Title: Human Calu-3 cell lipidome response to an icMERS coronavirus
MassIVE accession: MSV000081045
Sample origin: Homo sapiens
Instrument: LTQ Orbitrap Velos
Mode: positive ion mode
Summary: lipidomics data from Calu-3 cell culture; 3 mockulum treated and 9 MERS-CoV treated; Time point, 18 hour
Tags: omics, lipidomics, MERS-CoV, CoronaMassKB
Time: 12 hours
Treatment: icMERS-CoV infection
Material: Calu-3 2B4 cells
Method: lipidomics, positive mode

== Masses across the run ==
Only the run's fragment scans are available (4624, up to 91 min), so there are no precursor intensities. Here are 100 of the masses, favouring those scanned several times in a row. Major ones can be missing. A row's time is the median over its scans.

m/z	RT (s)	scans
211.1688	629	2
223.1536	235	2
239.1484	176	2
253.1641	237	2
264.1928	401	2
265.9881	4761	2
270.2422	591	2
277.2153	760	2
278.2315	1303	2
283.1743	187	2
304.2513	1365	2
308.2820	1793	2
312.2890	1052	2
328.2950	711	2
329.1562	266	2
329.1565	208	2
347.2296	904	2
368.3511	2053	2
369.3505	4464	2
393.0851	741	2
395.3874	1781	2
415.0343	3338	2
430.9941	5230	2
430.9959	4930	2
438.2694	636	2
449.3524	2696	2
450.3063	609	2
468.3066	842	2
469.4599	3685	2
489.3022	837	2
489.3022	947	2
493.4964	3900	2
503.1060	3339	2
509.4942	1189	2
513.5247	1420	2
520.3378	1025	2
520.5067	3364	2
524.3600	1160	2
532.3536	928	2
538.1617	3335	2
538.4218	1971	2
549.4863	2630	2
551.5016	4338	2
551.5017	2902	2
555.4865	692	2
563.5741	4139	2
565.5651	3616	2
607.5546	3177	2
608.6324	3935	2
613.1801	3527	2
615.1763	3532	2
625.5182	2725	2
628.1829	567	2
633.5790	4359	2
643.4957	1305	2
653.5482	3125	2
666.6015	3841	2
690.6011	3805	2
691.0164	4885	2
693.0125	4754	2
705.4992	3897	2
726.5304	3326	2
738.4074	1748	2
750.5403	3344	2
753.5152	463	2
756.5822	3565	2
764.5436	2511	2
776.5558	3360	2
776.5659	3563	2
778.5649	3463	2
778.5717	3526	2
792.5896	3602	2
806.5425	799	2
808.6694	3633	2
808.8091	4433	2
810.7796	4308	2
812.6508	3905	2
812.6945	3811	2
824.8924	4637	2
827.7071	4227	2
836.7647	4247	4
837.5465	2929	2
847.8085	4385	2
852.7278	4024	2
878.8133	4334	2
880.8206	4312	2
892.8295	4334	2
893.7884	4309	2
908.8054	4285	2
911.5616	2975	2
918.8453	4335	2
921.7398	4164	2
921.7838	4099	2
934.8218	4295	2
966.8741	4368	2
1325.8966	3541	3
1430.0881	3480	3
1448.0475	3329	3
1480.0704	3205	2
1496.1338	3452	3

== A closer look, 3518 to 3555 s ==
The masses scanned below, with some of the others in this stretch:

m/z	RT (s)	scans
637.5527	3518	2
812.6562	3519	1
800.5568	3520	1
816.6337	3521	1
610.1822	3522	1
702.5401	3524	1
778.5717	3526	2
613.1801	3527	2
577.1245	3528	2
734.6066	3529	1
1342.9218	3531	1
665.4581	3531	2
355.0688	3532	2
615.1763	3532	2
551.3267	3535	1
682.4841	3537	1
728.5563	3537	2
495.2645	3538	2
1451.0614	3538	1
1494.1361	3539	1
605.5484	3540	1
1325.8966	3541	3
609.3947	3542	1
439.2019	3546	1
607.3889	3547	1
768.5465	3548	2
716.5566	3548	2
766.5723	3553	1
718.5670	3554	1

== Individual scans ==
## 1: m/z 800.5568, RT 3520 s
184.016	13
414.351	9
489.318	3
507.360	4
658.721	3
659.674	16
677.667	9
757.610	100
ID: Best ion formula, uncertain: C45H80NNaO7P+. This scan alone may not settle the call. Some main peaks are unassigned, so the spectrum may be mixed.

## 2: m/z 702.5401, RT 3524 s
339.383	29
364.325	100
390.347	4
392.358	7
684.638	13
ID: Best ion formula, uncertain: C39H77NO7P+. This scan alone may not settle the call. Confidence 0.82.

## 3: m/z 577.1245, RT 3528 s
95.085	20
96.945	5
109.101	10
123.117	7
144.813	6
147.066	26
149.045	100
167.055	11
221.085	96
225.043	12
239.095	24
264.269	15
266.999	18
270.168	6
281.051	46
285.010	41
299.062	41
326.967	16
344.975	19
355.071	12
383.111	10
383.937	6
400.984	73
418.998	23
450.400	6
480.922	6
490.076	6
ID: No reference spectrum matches. Formula: undetermined. Small ions: 123.117 C9H15+, 109.101 C8H13+, 95.085 C7H11+.

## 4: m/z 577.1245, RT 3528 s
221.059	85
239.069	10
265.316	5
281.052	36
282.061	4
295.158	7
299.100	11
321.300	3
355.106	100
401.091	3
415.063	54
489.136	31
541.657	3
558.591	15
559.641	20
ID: Likely siloxane background ion. This scan alone may not settle the call. Confidence 0.93.

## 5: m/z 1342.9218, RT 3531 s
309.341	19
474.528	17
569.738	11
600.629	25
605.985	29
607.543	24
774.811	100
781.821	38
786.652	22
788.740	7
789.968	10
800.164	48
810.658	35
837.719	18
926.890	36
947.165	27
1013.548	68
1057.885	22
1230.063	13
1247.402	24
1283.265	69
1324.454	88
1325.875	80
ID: Ion formula C84H130NO8P2+; adduct and structure open. Another ion of the same compound would help confirm this. Some main peaks are unassigned, so the spectrum may be mixed.

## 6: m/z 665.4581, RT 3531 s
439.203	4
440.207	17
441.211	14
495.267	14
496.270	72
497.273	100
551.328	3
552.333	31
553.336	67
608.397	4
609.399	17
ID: Best ion formula, uncertain: C42H64O4P+. What was isolated is the M+2 isotope of that ion.

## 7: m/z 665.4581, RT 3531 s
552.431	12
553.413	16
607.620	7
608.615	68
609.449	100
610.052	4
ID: Best ion formula, uncertain: C42H64O4P+. What was isolated is the M+2 isotope of that ion.

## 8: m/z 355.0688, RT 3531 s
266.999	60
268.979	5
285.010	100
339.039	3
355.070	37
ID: Likely siloxane background ion. Confidence 0.95.

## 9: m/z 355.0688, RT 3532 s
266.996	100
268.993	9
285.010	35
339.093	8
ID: Likely siloxane background ion. This scan alone may not settle the call. Confidence 0.93.

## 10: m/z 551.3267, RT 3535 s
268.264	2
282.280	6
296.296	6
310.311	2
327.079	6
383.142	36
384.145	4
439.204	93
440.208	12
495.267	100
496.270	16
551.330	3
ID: Tentatively bis(2,4-ditert-butylphenyl) phenyl phosphate, CC(C)(C)c1ccc(OP(=O)(Oc2ccccc2)Oc2ccc(C(C)(C)C)cc2C(C)(C)C)c(C(C)(C)C)c1 (C34H47O4P, [M+H]+). Confidence 0.54.
Structure candidates for C34H47O4P [M+H]+, most likely first:
- bis(2,4-ditert-butylphenyl) phenyl phosphate, CC(C)(C)c1ccc(OP(=O)(Oc2ccccc2)Oc2ccc(C(C)(C)C)cc2C(C)(C)C)c(C(C)(C)C)c1, p=54%
- other, p=46%
Peak assignments:
- 327.079 C18H16O4P+
- 383.142 C22H24O4P+
- 439.204 C26H32O4P+
- 495.267 C30H40O4P+ loss of C4H8
- 551.330 C34H48O4P+ precursor

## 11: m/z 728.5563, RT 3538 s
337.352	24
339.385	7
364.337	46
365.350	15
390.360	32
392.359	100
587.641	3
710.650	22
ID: Best ion formula, uncertain: C41H79NO7P+. This scan alone may not settle the call.

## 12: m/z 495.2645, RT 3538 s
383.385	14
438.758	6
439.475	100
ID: Ion formula C30H40O4P+; adduct and structure open. This scan alone may not settle the call. Some main peaks are unassigned, so the spectrum may be mixed.

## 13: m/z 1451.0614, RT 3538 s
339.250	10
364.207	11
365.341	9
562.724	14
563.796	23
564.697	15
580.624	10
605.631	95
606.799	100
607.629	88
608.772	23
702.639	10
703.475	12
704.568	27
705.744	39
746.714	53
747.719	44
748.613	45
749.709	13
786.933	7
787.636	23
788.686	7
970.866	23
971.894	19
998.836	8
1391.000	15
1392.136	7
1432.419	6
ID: Best ion formula, uncertain: C79H154NO17P2+. This scan alone may not settle the call. Some main peaks are unassigned, so the spectrum may be mixed.

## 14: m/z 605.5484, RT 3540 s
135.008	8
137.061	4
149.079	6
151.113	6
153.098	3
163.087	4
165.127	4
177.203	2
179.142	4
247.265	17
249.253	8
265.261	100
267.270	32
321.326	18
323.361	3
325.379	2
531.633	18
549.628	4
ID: Ion formula C39H73O4+; adduct and structure open. This scan alone may not settle the call.

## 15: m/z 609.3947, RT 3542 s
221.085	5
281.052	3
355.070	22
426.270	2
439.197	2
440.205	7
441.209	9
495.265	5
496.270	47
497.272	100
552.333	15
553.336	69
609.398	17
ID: Best ion formula, uncertain: C38H56O4P+. What was isolated is the M+2 isotope of that ion.

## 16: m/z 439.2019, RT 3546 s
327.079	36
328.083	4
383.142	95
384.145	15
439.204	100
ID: Likely formula C26H31O4P ([M+H]+, ion C26H32O4P+). Confidence 0.78.
Peak assignments:
- 327.079 C18H16O4P+
- 383.142 C22H24O4P+ loss of C4H8
- 439.204 C26H32O4P+ precursor

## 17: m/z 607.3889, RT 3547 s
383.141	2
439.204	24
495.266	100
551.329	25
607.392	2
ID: Likely formula C38H55O4P ([M+H]+, ion C38H56O4P+). Confidence 0.88.
Structure candidates for C38H55O4P [M+H]+, most likely first:
- CC(C)(C)c1ccc(OP(=O)(Oc2ccc(C(C)(C)C)cc2C(C)(C)C)Oc2ccc(C(C)(C)C)cc2C(C)(C)C)cc1 (in silico), p=16%
- (2-tert-butylphenyl) bis(2,4-ditert-butylphenyl) phosphate, CC(C)(C)c1ccc(OP(=O)(Oc2ccccc2C(C)(C)C)Oc2ccc(C(C)(C)C)cc2C(C)(C)C)c(C(C)(C)C)c1, p=4%
- other, p=80%
Peak assignments:
- 439.204 C26H32O4P+
- 495.266 C30H40O4P+
- 551.329 C34H48O4P+ loss of C4H8
- 607.392 C38H56O4P+ precursor

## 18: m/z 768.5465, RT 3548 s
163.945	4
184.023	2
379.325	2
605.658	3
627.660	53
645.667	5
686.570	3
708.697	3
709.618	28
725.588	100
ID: Ion formula C41H80NNaO8P+; adduct and structure open. This scan alone may not settle the call. Some main peaks are unassigned, so the spectrum may be mixed.

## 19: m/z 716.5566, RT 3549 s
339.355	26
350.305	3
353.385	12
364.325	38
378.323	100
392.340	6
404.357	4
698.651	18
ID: Best ion formula, uncertain: C40H79NO7P+. This scan alone may not settle the call.

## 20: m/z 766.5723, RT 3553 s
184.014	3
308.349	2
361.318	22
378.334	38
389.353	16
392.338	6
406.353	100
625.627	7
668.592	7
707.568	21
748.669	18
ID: Best ion formula, uncertain: C44H81NO7P+.

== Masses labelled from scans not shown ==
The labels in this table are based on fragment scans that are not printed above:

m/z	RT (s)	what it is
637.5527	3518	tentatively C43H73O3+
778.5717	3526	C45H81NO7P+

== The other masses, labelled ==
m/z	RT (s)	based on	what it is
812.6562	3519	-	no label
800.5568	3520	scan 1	tentatively C45H80NNaO7P+ (the spectrum may be mixed)
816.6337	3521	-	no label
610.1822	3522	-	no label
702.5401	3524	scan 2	tentatively C39H77NO7P+
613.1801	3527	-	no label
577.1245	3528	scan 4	probably a siloxane background ion
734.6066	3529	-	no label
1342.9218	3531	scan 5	probably C84H130NO8P2+ (the spectrum may be mixed)
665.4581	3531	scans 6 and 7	perhaps an isotope peak of C42H64O4P+
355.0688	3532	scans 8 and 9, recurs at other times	probably a siloxane background ion (perhaps background, or a peak's tail)
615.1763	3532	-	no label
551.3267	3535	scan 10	tentatively bis(2,4-ditert-butylphenyl) phenyl phosphate, C34H47O4P [M+H]+, usually a lab contaminant
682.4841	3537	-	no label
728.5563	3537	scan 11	tentatively C41H79NO7P+
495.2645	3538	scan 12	probably C30H40O4P+ (the spectrum may be mixed)
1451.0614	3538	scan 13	tentatively C79H154NO17P2+ (the spectrum may be mixed)
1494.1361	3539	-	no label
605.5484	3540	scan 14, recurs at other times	probably C39H73O4+ (perhaps background, or a peak's tail)
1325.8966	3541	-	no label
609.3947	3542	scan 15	perhaps an isotope peak of C38H56O4P+
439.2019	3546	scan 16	probably C26H31O4P [M+H]+
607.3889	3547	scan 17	probably C38H55O4P [M+H]+
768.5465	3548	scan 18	probably C41H80NNaO8P+ (the spectrum may be mixed)
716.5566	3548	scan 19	tentatively C40H79NO7P+
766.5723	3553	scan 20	tentatively C44H81NO7P+
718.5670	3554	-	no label